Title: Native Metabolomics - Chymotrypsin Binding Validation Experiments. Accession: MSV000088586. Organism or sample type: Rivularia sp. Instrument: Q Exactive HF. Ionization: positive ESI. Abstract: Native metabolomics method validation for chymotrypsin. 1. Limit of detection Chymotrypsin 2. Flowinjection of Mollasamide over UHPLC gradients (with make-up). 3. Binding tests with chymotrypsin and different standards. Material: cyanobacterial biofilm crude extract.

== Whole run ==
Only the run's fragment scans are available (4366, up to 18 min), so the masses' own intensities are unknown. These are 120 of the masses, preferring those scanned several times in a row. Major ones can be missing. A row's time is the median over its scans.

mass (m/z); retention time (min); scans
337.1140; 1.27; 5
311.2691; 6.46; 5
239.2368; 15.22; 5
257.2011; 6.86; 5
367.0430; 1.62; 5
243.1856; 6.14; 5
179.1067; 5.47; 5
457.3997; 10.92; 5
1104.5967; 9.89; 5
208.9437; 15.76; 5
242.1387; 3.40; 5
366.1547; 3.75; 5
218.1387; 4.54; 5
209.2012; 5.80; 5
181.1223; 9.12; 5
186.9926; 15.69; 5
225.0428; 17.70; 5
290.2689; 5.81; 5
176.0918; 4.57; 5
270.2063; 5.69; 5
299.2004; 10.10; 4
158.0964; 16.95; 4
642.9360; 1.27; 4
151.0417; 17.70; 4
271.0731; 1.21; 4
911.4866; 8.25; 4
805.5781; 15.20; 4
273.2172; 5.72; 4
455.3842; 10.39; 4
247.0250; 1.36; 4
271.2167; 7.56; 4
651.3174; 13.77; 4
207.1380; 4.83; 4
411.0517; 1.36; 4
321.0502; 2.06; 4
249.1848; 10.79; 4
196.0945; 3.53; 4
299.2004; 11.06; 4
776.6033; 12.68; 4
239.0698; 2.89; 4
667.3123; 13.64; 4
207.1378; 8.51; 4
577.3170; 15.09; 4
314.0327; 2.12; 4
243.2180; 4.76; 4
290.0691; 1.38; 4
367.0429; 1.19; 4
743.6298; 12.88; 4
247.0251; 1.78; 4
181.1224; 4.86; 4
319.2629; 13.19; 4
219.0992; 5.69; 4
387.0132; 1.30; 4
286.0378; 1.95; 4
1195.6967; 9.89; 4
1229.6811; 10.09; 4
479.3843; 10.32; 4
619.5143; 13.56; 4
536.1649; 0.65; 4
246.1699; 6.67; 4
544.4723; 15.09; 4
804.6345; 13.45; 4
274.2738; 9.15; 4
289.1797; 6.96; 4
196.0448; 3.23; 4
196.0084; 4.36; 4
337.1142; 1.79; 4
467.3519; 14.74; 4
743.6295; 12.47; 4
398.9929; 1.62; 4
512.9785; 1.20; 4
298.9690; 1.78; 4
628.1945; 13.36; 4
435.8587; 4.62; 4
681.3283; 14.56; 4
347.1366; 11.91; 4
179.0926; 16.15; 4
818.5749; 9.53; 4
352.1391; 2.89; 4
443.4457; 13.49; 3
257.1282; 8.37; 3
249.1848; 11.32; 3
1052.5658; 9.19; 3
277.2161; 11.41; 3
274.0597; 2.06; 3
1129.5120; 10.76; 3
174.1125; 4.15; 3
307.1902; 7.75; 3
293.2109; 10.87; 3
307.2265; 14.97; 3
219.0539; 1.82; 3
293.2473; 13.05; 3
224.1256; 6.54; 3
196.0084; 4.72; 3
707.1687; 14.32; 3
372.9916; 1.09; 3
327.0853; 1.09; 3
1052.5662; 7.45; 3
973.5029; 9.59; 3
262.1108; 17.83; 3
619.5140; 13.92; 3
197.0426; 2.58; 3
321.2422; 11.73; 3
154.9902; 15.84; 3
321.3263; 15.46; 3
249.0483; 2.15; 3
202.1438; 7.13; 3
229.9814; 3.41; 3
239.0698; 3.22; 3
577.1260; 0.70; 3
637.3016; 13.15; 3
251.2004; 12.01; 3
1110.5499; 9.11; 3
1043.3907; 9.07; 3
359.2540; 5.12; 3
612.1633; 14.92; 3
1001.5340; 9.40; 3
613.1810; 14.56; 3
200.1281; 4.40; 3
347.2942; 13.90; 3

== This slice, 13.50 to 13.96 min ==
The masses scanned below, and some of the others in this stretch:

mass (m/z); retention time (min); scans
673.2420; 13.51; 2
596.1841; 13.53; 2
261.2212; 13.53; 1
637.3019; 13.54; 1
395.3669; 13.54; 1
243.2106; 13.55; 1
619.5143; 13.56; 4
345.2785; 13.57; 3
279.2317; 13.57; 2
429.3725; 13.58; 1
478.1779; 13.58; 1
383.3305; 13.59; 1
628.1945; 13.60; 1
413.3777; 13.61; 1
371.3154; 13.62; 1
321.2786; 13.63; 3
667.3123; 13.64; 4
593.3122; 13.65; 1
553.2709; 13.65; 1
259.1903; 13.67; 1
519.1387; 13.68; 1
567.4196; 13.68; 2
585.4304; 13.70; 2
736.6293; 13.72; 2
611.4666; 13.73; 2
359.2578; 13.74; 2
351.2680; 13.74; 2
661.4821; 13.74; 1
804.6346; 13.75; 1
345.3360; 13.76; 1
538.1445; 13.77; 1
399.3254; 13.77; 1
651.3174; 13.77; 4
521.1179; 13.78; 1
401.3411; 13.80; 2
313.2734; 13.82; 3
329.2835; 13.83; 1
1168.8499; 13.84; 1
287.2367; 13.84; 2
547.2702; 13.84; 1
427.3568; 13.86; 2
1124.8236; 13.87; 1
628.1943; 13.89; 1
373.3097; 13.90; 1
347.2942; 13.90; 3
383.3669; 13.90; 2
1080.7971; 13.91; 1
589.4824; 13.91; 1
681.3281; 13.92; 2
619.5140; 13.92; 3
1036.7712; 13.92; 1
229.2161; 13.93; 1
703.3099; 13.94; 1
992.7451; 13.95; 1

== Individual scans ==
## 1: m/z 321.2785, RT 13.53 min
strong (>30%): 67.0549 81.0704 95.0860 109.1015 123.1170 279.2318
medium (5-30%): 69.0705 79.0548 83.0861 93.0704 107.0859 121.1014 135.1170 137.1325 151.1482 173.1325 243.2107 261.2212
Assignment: A weak lead: FA 20:2;O methyl ester, C21H38O3, [M+H-H2O]+.
Annotated peaks: 67.0549: C5H7+; 69.0705: C5H9+; 79.0548: C6H7+; 81.0704: C6H9+; 83.0861: C6H11+; 93.0704: C7H9+; 95.0860: C7H11+; 107.0859: C8H11+; 109.1015: C8H13+; 121.1014: C9H13+; 123.1170: C9H15+; 135.1170: C10H15+; 137.1325: C10H17+; 151.1482: C11H19+; 173.1325: C13H17+; 243.2107: C18H27+; 261.2212: C18H29O+; 279.2318: C18H31O2+

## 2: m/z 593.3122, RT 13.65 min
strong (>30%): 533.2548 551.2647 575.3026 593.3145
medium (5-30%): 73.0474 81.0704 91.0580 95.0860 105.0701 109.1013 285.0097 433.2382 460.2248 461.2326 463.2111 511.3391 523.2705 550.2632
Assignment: Losses from the precursor: H2O to 575.3026. Small ions: 109.1013 C8H13+, 105.0701 C8H9+, 95.0860 C7H11+, 81.0704 C6H9+.

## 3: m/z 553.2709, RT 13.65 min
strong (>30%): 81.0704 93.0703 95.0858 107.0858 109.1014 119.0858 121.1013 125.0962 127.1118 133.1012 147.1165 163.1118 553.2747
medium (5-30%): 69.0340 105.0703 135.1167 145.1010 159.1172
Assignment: Formula candidates: C21H45O16+, score 0.16. Small ions: 163.1118 C11H15O+, 159.1172 C12H15+, 135.1167 C10H15+, 133.1012 C10H13+, 127.1118 C8H15O+, 125.0962 C8H13O+, 121.1013 C9H13+, 119.0858 C9H11+, 109.1014 C8H13+, 107.0858 C8H11+, 105.0703 C8H9+, 95.0858 C7H11+, 93.0703 C7H9+, 81.0704 C6H9+, 69.0340 C4H5O+.

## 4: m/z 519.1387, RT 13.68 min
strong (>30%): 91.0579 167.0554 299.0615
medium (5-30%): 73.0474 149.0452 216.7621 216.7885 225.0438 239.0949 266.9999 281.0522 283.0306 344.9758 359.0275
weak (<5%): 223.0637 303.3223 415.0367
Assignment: Reads as siloxane background ion.

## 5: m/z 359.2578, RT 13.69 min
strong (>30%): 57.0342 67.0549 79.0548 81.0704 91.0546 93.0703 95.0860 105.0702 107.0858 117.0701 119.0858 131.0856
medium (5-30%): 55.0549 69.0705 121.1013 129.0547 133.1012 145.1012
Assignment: Composition C23H35O3+; not identified further.
Annotated peaks: 55.0549: C4H7+; 57.0342: C3H5O+; 67.0549: C5H7+; 69.0705: C5H9+; 79.0548: C6H7+; 81.0704: C6H9+; 91.0546: C7H7+; 93.0703: C7H9+; 95.0860: C7H11+; 105.0702: C8H9+; 107.0858: C8H11+; 117.0701: C9H9+; 119.0858: C9H11+; 121.1013: C9H13+; 129.0547: C6H9O3+; 131.0856: C10H11+; 133.1012: C10H13+; 145.1012: C11H13+

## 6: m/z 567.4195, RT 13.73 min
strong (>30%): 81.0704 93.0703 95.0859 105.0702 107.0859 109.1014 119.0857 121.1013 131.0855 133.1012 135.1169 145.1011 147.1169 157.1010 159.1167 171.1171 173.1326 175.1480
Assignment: Composition C40H55O2+; not identified further. Likely class: Prenol lipids.
Annotated peaks: 81.0704: C6H9+; 93.0703: C7H9+; 95.0859: C7H11+; 105.0702: C8H9+; 107.0859: C8H11+; 109.1014: C8H13+; 119.0857: C9H11+; 121.1013: C9H13+; 131.0855: C10H11+; 133.1012: C10H13+; 135.1169: C10H15+; 145.1011: C11H13+; 147.1169: C11H15+; 157.1010: C12H13+; 159.1167: C12H15+; 171.1171: C13H15+; 173.1326: C13H17+; 175.1480: C13H19+

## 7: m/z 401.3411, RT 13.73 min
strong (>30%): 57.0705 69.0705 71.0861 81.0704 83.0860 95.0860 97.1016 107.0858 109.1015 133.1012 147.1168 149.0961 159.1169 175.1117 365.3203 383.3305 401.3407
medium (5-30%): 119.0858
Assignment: [M+H]+ of C27H44O2; probably 7-Oxocholesterol, CC(C)CCCC(C)C1CCC2C3C(=O)C=C4CC(O)CCC4(C)C3CCC12C or a near isomer. Likely class: Steroids and steroid derivatives.
Annotated peaks: 57.0705: C4H9+; 69.0705: C5H9+; 71.0861: C5H11+; 81.0704: C6H9+; 83.0860: C6H11+; 95.0860: C7H11+; 97.1016: C7H13+; 107.0858: C8H11+; 109.1015: C8H13+; 119.0858: C9H11+; 133.1012: C10H13+; 147.1168: C11H15+; 149.0961: C10H13O+; 159.1169: C12H15+; 175.1117: C12H15O+; 365.3203: C27H41+; 401.3407: precursor
Candidates for C27H44O2 [M+H]+, with the chance of each: 7-Oxocholesterol, CC(C)CCCC(C)C1CCC2C3C(=O)C=C4CC(O)CCC4(C)C3CCC12C, p=0.44; CC(C)CCCC(C)C1CCC2C3C(=O)C4OC45CCCCC5(C)C3CCC12C, p=0.06; 7-Dehydrocholesterol 5,6-oxide, CC(C)CCCC(C)C1CCC2C3=CC4OC45CC(O)CCC5(C)C3CCC21C, p=0.04; other, p=0.46

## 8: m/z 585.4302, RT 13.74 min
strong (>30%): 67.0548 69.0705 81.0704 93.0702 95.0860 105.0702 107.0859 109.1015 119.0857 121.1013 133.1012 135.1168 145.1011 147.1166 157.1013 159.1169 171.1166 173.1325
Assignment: Formula C40H56O3, ion [M+H]+. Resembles Antheraxanthin (CC(C=CC=C(C)C=CC1=C(C)CC(O)CC1(C)C)=CC=CC=C(C)C=CC=C(C)C=CC12OC1(C)CC(O)CC2(C)C) but not peak for peak; possibly an isomer. Class: Prenol lipids.
Annotated peaks: 93.0702: C7H9+; 95.0860: C7H11+; 105.0702: C8H9+; 107.0859: C8H11+; 109.1015: C8H13+; 119.0857: C9H11+; 121.1013: C9H13+; 133.1012: C10H13+; 135.1168: C10H15+; 145.1011: C11H13+; 147.1166: C11H15+; 157.1013: C12H13+; 159.1169: C12H15+; 171.1166: C13H15+; 173.1325: C13H17+

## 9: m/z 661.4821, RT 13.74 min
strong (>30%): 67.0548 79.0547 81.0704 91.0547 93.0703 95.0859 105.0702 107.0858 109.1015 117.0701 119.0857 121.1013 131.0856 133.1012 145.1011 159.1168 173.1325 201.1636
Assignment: Formula candidates: C43H65O5+, score 0.77. If right, neutral C43H64O5, [M+H]+. Assuming C43H65O5+: fragment formulas: 201.1636 C15H21+, 173.1325 C13H17+, 159.1168 C12H15+, 145.1011 C11H13+, 133.1012 C10H13+, 131.0856 C10H11+, 121.1013 C9H13+, 119.0857 C9H11+, 117.0701 C9H9+, 109.1015 C8H13+, 107.0858 C8H11+, 105.0702 C8H9+, 95.0859 C7H11+, 93.0703 C7H9+, 91.0547 C7H7+, 81.0704 C6H9+, 79.0547 C6H7+, 67.0548 C5H7+.

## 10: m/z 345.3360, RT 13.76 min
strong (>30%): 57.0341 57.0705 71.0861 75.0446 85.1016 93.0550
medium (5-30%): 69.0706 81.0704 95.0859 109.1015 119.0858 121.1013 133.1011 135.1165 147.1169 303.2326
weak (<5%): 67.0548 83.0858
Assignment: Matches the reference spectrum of MG O-18:0: C21H44O3, ion [M+H]+. (ether monoacylglycerol).
Annotated peaks: 57.0341: C3H5O+; 57.0705: C4H9+; 67.0548: C5H7+; 69.0706: C5H9+; 71.0861: C5H11+; 75.0446: C3H7O2+; 81.0704: C6H9+; 83.0858: C6H11+; 85.1016: C6H13+; 93.0550: C3H9O3+; 95.0859: C7H11+; 109.1015: C8H13+; 121.1013: C9H13+

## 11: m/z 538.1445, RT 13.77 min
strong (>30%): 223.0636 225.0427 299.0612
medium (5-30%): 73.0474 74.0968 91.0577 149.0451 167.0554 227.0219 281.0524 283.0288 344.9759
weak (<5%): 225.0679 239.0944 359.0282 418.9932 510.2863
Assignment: Reads as siloxane background ion.

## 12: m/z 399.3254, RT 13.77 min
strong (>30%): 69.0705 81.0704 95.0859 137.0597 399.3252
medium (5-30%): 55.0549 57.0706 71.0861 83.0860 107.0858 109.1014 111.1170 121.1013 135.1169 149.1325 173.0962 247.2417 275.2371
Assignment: Composition C27H43O2+; not identified further. Likely class: Steroids and steroid derivatives.
Annotated peaks: 55.0549: C4H7+; 57.0706: C4H9+; 69.0705: C5H9+; 71.0861: C5H11+; 81.0704: C6H9+; 83.0860: C6H11+; 95.0859: C7H11+; 107.0858: C8H11+; 109.1014: C8H13+; 111.1170: C8H15+; 121.1013: C9H13+; 135.1169: C10H15+; 137.0597: C8H9O2+; 149.1325: C11H17+; 173.0962: C12H13O+; 247.2417: C18H31+; 275.2371: C19H31O+; 399.3252: precursor
Candidates, with the chance of each: CC(C)CCCC(C)C1CCC2C3CC(=O)C4CC(=O)C=CC4(C)C3CCC12C as [M+H]+, p=0.06; CC(C)CCCC(C)C1CCC2C3CC(=O)C4=CC(O)C(O)CC4(C)C3CCC12C as [M+H-H2O]+, p=0.05; other, p=0.89

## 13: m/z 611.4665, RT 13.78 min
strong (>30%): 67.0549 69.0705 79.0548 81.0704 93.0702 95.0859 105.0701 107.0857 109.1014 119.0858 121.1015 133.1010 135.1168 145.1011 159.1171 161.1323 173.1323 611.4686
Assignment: Composition C39H63O5+; not identified further.
Annotated peaks: 67.0549: C5H7+; 69.0705: C5H9+; 79.0548: C6H7+; 81.0704: C6H9+; 93.0702: C7H9+; 95.0859: C7H11+; 105.0701: C8H9+; 107.0857: C8H11+; 109.1014: C8H13+; 119.0858: C9H11+; 121.1015: C9H13+; 133.1010: C10H13+; 135.1168: C10H15+; 145.1011: C11H13+; 159.1171: C12H15+; 161.1323: C12H17+; 173.1323: C13H17+; 611.4686: precursor

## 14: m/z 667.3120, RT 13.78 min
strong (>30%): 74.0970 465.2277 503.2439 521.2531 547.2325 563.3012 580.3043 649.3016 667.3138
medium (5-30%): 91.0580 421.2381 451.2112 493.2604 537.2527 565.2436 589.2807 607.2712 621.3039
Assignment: Tentative composition C38H43N4O7+.
Annotated peaks: 74.0970: C4H12N+; 421.2381: C27H33O4+; 451.2112: C25H29N3O5+•; 465.2277: C28H33O6+; 503.2439: C31H35O6+; 521.2531: C29H35N3O6+•; 537.2527: C34H35NO5+•; 547.2325: C30H33N3O7+•; 589.2807: C36H37N4O4+; 667.3138: precursor
Candidates for C38H42N4O7 [M+H]+, with the chance of each: CCCOC(=O)CCC1C2=NC(=CC3=NC(=CC4=NC(=CC5=NC6=C2C(O)(C(=O)OC)OC(=O)C6=C5C)C(CC)=C4C)C(CC)=C3C)C1C (in silico), p=0.10; other, p=0.90

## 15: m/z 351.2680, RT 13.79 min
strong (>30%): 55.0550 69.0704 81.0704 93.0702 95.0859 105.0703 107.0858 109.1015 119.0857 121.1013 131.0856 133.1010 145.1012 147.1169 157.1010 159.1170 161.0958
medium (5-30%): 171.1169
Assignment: Composition C25H35O+; not identified further. Likely class: Prenol lipids.
Annotated peaks: 55.0550: C4H7+; 69.0704: C5H9+; 81.0704: C6H9+; 93.0702: C7H9+; 95.0859: C7H11+; 105.0703: C8H9+; 107.0858: C8H11+; 109.1015: C8H13+; 119.0857: C9H11+; 121.1013: C9H13+; 131.0856: C10H11+; 133.1010: C10H13+; 145.1012: C11H13+; 147.1169: C11H15+; 157.1010: C12H13+; 159.1170: C12H15+; 161.0958: C11H13O+; 171.1169: C13H15+

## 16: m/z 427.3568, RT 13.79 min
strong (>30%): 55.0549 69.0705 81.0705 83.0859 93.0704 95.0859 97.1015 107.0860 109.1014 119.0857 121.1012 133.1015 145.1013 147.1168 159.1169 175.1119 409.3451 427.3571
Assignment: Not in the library, but it fragments like Ergosterol peroxide (CC(C)C(C)C=CC(C)C1CCC2C1(C)CCC1C23C=CC2(CC(O)CCC12C)OO3) offset by -1.9793 = +CH2 -O. That gives C29H46O2 ([M+H]+). Treat the relationship as a lead only.
Annotated peaks: 55.0549: C4H7+; 69.0705: C5H9+; 81.0705: C6H9+; 83.0859: C6H11+; 93.0704: C7H9+; 95.0859: C7H11+; 97.1015: C7H13+; 107.0860: C8H11+; 109.1014: C8H13+; 119.0857: C9H11+; 121.1012: C9H13+; 133.1015: C10H13+; 145.1013: C11H13+; 147.1168: C11H15+; 159.1169: C12H15+; 175.1119: C12H15O+; 427.3571: precursor

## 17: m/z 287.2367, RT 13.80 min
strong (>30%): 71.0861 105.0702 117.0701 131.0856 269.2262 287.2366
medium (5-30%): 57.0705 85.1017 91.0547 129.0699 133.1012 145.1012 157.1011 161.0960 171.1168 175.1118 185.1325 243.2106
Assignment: Composition C20H31O+; not identified further. Likely class: Fatty Acyls.
Annotated peaks: 57.0705: C4H9+; 71.0861: C5H11+; 85.1017: C6H13+; 91.0547: C7H7+; 105.0702: C8H9+; 117.0701: C9H9+; 129.0699: C10H9+; 131.0856: C10H11+; 133.1012: C10H13+; 145.1012: C11H13+; 157.1011: C12H13+; 161.0960: C11H13O+; 171.1168: C13H15+; 175.1118: C12H15O+; 185.1325: C14H17+; 243.2106: C18H27+; 269.2262: C20H29+; 287.2366: precursor

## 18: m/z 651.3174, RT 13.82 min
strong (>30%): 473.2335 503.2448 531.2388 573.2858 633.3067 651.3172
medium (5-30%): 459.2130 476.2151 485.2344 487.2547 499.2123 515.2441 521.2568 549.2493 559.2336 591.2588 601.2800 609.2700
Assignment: Tentative composition C38H43N4O6+. This spectrum alone may not be enough to confirm it.
Annotated peaks: 459.2130: C36H27+; 476.2151: C36H28O+•; 499.2123: C31H31O6+; 521.2568: C32H33N4O3+; 531.2388: C33H31N4O3+; 573.2858: C36H37N4O3+; 651.3172: precursor

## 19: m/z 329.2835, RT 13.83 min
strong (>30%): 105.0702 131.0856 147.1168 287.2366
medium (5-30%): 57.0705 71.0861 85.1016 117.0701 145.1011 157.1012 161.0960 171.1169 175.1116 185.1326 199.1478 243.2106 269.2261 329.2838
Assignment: Composition C23H37O+; not identified further.
Annotated peaks: 57.0705: C4H9+; 71.0861: C5H11+; 85.1016: C6H13+; 105.0702: C8H9+; 117.0701: C9H9+; 131.0856: C10H11+; 145.1011: C11H13+; 147.1168: C11H15+; 157.1012: C12H13+; 161.0960: C11H13O+; 171.1169: C13H15+; 175.1116: C12H15O+; 185.1326: C14H17+; 199.1478: C15H19+; 243.2106: C18H27+; 269.2261: C20H29+; 329.2838: precursor

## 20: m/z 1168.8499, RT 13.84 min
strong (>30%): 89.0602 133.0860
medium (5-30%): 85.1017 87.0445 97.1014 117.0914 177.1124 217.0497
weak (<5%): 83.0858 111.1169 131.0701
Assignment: Tentatively CCCCCCCCCCCCCCCCCCOCCOCCOCCOCCOCCOCCOCCOCCOCCOCCOCCOCCOCCOCCOCCOCCOCCOCCOCCOCCO or a related isomer (C58H118O21, [M+NH4]+).
Annotated peaks: 85.1017: C6H13+; 87.0445: C4H7O2+; 89.0602: C4H9O2+; 97.1014: C7H13+; 117.0914: C6H13O2+; 131.0701: C6H11O3+; 133.0860: C6H13O3+; 177.1124: C8H17O4+; 217.0497: C12H9O4+

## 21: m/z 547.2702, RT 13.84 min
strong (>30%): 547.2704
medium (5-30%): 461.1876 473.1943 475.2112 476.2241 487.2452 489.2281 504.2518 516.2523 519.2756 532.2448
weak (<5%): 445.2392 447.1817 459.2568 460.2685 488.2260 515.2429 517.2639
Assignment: Not annotated.

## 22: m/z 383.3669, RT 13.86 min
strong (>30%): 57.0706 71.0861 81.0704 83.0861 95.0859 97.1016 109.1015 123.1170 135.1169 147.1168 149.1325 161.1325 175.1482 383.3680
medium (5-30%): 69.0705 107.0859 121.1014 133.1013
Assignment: Composition C28H47+; not identified further. Likely class: Steroids and steroid derivatives.
Annotated peaks: 57.0706: C4H9+; 69.0705: C5H9+; 71.0861: C5H11+; 81.0704: C6H9+; 83.0861: C6H11+; 95.0859: C7H11+; 97.1016: C7H13+; 107.0859: C8H11+; 109.1015: C8H13+; 121.1014: C9H13+; 123.1170: C9H15+; 133.1013: C10H13+; 135.1169: C10H15+; 147.1168: C11H15+; 149.1325: C11H17+; 161.1325: C12H17+; 175.1482: C13H19+; 383.3680: precursor
Candidates, with the chance of each: Campesterol, CC(C)C(C)CCC(C)C1CCC2C3CC=C4CC(O)CCC4(C)C3CCC12C as [M+H-H2O]+, p=0.26; 6alpha-hydroxycampestanol, CC(C)C(C)CCC(C)C1CCC2C3CC(O)C4CC(O)CCC4(C)C3CCC12C as [M+H-2H2O]+, p=0.04; other, p=0.70

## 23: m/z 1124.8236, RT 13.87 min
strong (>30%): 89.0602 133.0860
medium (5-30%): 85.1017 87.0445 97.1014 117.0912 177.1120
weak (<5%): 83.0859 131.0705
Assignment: Tentatively CCCCCCCCCCCCCCCCCCOCCOCCOCCOCCOCCOCCOCCOCCOCCOCCOCCOCCOCCOCCOCCOCCOCCOCCOCCO or a related isomer (C56H114O20, [M+NH4]+).
Annotated peaks: 83.0859: C6H11+; 85.1017: C6H13+; 87.0445: C4H7O2+; 89.0602: C4H9O2+; 97.1014: C7H13+; 117.0912: C6H13O2+; 133.0860: C6H13O3+; 177.1120: C8H17O4+
Candidates for C56H114O20 [M+NH4]+, with the chance of each: CCCCCCCCCCCCCCCCCCOCCOCCOCCOCCOCCOCCOCCOCCOCCOCCOCCOCCOCCOCCOCCOCCOCCOCCOCCO, p=0.41; other, p=0.59

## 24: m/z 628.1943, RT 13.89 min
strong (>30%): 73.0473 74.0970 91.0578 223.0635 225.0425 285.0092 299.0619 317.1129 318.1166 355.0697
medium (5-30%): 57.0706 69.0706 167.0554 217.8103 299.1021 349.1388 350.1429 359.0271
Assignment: Reads as siloxane background ion.

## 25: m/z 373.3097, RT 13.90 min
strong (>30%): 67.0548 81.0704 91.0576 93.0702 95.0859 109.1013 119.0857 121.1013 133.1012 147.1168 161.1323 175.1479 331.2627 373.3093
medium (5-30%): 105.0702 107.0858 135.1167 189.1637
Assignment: Tentative composition C25H41O2+.
Annotated peaks: 67.0548: C5H7+; 81.0704: C6H9+; 93.0702: C7H9+; 95.0859: C7H11+; 105.0702: C8H9+; 107.0858: C8H11+; 109.1013: C8H13+; 119.0857: C9H11+; 121.1013: C9H13+; 133.1012: C10H13+; 135.1167: C10H15+; 147.1168: C11H15+; 161.1323: C12H17+; 175.1479: C13H19+; 189.1637: C14H21+; 373.3093: precursor

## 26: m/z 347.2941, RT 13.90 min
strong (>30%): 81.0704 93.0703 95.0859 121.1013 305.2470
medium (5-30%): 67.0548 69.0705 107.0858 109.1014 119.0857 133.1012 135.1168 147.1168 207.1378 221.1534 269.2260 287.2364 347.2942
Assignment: Composition C23H39O2+; not identified further. Likely class: Fatty Acyls.
Annotated peaks: 67.0548: C5H7+; 69.0705: C5H9+; 81.0704: C6H9+; 93.0703: C7H9+; 95.0859: C7H11+; 107.0858: C8H11+; 109.1014: C8H13+; 119.0857: C9H11+; 121.1013: C9H13+; 133.1012: C10H13+; 135.1168: C10H15+; 147.1168: C11H15+; 207.1378: C13H19O2+; 221.1534: C14H21O2+; 347.2942: precursor

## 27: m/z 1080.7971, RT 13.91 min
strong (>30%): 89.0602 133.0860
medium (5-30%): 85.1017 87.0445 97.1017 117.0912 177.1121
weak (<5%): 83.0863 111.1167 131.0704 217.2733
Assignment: Likely formula C54H110O19 ([M+NH4]+, ion C54H114NO19+). Likely class: Organooxygen compounds.
Annotated peaks: 83.0863: C6H11+; 85.1017: C6H13+; 87.0445: C4H7O2+; 89.0602: C4H9O2+; 97.1017: C7H13+; 111.1167: C8H15+; 117.0912: C6H13O2+; 133.0860: C6H13O3+; 177.1121: C8H17O4+
Candidates for C54H110O19 [M+NH4]+, with the chance of each: CCCCCCCCCCCCCCCCCCOCCOCCOCCOCCOCCOCCOCCOCCOCCOCCOCCOCCOCCOCCOCCOCCOCCOCCO, p=0.48; other, p=0.52

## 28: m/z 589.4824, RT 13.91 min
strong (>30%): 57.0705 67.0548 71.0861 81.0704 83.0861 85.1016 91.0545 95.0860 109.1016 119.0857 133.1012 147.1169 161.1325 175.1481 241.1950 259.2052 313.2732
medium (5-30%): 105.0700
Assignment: Composition C37H65O5+; not identified further. Likely class: Glycerolipids.
Annotated peaks: 57.0705: C4H9+; 67.0548: C5H7+; 71.0861: C5H11+; 81.0704: C6H9+; 83.0861: C6H11+; 85.1016: C6H13+; 91.0545: C7H7+; 95.0860: C7H11+; 105.0700: C8H9+; 109.1016: C8H13+; 119.0857: C9H11+; 133.1012: C10H13+; 147.1169: C11H15+; 161.1325: C12H17+; 175.1481: C13H19+; 241.1950: C18H25+

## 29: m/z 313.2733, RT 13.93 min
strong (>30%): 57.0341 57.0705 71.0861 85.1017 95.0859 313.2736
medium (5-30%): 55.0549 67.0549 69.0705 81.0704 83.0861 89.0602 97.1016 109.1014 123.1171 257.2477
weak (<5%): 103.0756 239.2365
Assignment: A weak lead: MG 16:0, C19H38O4, [M+H-H2O]+.
Annotated peaks: 55.0549: C4H7+; 57.0341: C3H5O+; 57.0705: C4H9+; 67.0549: C5H7+; 69.0705: C5H9+; 71.0861: C5H11+; 81.0704: C6H9+; 83.0861: C6H11+; 85.1017: C6H13+; 95.0859: C7H11+; 97.1016: C7H13+; 103.0756: C5H11O2+; 109.1014: C8H13+; 123.1171: C9H15+; 257.2477: C16H33O2+; 313.2736: precursor

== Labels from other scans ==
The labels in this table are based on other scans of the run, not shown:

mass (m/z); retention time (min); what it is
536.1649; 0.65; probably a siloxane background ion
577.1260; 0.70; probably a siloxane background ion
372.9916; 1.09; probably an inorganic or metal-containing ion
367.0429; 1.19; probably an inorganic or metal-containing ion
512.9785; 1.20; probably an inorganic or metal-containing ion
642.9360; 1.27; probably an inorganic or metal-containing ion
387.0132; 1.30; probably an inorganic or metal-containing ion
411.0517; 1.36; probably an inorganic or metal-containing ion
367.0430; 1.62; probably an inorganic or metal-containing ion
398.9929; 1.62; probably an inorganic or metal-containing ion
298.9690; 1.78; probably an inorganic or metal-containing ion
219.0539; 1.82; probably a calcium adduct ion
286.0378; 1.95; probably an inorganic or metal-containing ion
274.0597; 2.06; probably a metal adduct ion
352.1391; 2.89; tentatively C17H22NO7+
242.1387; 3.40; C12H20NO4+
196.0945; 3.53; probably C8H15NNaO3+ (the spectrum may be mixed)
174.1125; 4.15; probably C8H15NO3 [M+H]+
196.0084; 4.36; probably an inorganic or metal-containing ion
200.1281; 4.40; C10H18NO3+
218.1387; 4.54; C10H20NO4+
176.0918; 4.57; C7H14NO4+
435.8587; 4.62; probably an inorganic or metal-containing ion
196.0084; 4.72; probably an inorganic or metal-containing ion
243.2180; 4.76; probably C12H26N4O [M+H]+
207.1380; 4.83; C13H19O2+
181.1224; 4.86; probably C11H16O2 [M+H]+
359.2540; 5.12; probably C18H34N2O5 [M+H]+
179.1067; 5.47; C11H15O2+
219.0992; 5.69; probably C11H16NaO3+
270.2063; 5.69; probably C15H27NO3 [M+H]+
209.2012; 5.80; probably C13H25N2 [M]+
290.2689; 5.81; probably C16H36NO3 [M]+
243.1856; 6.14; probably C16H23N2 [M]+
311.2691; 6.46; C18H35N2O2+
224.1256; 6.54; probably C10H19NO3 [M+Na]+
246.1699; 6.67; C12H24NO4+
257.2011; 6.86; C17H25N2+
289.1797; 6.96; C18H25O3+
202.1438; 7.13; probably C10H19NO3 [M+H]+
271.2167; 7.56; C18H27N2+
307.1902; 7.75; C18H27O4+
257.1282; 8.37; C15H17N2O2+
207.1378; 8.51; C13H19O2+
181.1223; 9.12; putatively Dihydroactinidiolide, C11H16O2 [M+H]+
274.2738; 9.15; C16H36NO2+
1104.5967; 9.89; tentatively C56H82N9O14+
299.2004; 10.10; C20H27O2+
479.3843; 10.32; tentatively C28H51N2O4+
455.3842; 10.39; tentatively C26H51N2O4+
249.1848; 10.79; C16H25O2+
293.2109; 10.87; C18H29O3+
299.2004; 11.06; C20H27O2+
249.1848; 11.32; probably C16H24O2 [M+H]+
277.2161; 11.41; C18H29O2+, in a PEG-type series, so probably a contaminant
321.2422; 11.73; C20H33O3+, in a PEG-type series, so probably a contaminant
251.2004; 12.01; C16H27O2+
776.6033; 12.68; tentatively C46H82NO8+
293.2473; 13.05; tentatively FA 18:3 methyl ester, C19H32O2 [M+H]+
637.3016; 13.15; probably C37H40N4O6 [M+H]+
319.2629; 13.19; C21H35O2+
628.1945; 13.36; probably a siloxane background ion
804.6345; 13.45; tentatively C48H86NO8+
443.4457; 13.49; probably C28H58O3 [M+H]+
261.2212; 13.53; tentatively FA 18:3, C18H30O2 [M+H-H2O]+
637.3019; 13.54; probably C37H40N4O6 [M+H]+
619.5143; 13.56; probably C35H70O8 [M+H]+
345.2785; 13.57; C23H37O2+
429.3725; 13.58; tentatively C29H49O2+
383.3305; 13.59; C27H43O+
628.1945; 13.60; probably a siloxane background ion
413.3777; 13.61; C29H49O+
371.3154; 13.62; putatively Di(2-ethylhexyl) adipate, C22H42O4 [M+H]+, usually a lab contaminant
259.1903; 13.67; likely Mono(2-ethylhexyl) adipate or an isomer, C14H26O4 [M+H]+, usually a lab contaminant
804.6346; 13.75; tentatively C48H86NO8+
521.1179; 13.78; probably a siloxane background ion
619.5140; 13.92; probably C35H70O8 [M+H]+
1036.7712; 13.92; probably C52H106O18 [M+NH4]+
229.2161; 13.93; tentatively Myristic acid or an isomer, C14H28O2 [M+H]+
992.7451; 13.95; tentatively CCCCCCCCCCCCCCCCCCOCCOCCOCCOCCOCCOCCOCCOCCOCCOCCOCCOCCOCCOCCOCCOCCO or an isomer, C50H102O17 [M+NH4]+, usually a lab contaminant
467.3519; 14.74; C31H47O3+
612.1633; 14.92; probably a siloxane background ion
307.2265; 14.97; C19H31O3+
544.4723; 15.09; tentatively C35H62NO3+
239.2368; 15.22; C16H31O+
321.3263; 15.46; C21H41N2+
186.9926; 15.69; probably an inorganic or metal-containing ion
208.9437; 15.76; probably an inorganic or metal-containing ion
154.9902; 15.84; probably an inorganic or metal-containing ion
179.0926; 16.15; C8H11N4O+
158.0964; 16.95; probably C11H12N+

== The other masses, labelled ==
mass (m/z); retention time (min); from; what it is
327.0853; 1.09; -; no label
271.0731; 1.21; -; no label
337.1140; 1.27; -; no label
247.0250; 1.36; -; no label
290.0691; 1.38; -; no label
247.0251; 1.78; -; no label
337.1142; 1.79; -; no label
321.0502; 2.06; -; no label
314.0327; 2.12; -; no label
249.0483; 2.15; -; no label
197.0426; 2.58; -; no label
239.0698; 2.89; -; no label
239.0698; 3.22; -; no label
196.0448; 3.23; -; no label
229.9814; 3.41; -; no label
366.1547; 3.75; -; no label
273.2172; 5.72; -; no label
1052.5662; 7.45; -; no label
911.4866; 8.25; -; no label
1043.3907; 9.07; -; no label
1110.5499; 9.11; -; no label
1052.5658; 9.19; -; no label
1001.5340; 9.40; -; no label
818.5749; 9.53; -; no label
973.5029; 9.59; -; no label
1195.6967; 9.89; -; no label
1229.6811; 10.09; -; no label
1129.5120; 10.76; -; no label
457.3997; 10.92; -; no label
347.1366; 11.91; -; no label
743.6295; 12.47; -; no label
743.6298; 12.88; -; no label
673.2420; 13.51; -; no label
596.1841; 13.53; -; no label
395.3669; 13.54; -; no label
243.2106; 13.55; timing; probably [M+H-2H2O]+ of the molecule that gives 261.2212 (tentatively FA 18:3)
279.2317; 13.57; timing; probably [M+H]+ of the molecule that gives 261.2212 (tentatively FA 18:3)
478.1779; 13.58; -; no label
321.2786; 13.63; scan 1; tentatively FA 20:2;O methyl ester, C21H38O3 [M+H-H2O]+
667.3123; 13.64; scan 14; tentatively C38H43N4O7+
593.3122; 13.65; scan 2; no label
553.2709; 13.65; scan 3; no label
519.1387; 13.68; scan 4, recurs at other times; probably a siloxane background ion (perhaps background, or a peak's tail)
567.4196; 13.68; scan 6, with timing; probably [M+H-H2O]+ of the molecule that gives 585.4304 (tentatively Antheraxanthin or an isomer)
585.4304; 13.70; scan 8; tentatively Antheraxanthin or an isomer, C40H56O3 [M+H]+
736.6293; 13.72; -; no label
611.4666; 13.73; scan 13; C39H63O5+
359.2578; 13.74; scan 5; C23H35O3+
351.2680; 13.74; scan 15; C25H35O+
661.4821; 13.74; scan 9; no label
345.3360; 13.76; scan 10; putatively MG O-18:0, C21H44O3 [M+H]+
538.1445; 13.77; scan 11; probably a siloxane background ion
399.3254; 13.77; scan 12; C27H43O2+
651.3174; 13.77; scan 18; tentatively C38H43N4O6+
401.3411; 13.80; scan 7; likely 7-Oxocholesterol or an isomer, C27H44O2 [M+H]+
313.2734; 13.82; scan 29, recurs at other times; tentatively MG 16:0, C19H38O4 [M+H-H2O]+ (perhaps background, or a peak's tail)
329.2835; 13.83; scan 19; C23H37O+
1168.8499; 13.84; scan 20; tentatively CCCCCCCCCCCCCCCCCCOCCOCCOCCOCCOCCOCCOCCOCCOCCOCCOCCOCCOCCOCCOCCOCCOCCOCCOCCOCCO or an isomer, C58H118O21 [M+NH4]+, usually a lab contaminant
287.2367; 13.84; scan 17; C20H31O+
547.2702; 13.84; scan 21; no label
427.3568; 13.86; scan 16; probably C29H46O2 [M+H]+
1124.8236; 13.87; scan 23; tentatively CCCCCCCCCCCCCCCCCCOCCOCCOCCOCCOCCOCCOCCOCCOCCOCCOCCOCCOCCOCCOCCOCCOCCOCCOCCO or an isomer, C56H114O20 [M+NH4]+, usually a lab contaminant
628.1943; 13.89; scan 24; probably a siloxane background ion
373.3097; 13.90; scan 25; tentatively C25H41O2+
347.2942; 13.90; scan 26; C23H39O2+
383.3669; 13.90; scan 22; C28H47+
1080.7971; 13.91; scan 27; probably C54H110O19 [M+NH4]+
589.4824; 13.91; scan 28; C37H65O5+
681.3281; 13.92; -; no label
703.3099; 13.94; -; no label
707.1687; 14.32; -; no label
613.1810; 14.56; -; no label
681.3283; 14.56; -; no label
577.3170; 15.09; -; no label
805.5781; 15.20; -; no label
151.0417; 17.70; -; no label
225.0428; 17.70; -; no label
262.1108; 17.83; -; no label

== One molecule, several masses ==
- At 13.53 min, 3 masses probably come from one molecule, tentatively FA 18:3 (C18H30O2): 261.2212 [M+H-H2O]+, 279.2317 [M+H]+ and 243.2106 [M+H-2H2O]+.
- At 13.70 min, 2 masses probably come from one molecule, tentatively Antheraxanthin or an isomer (C40H56O3): 585.4304 [M+H]+ and 567.4196 [M+H-H2O]+.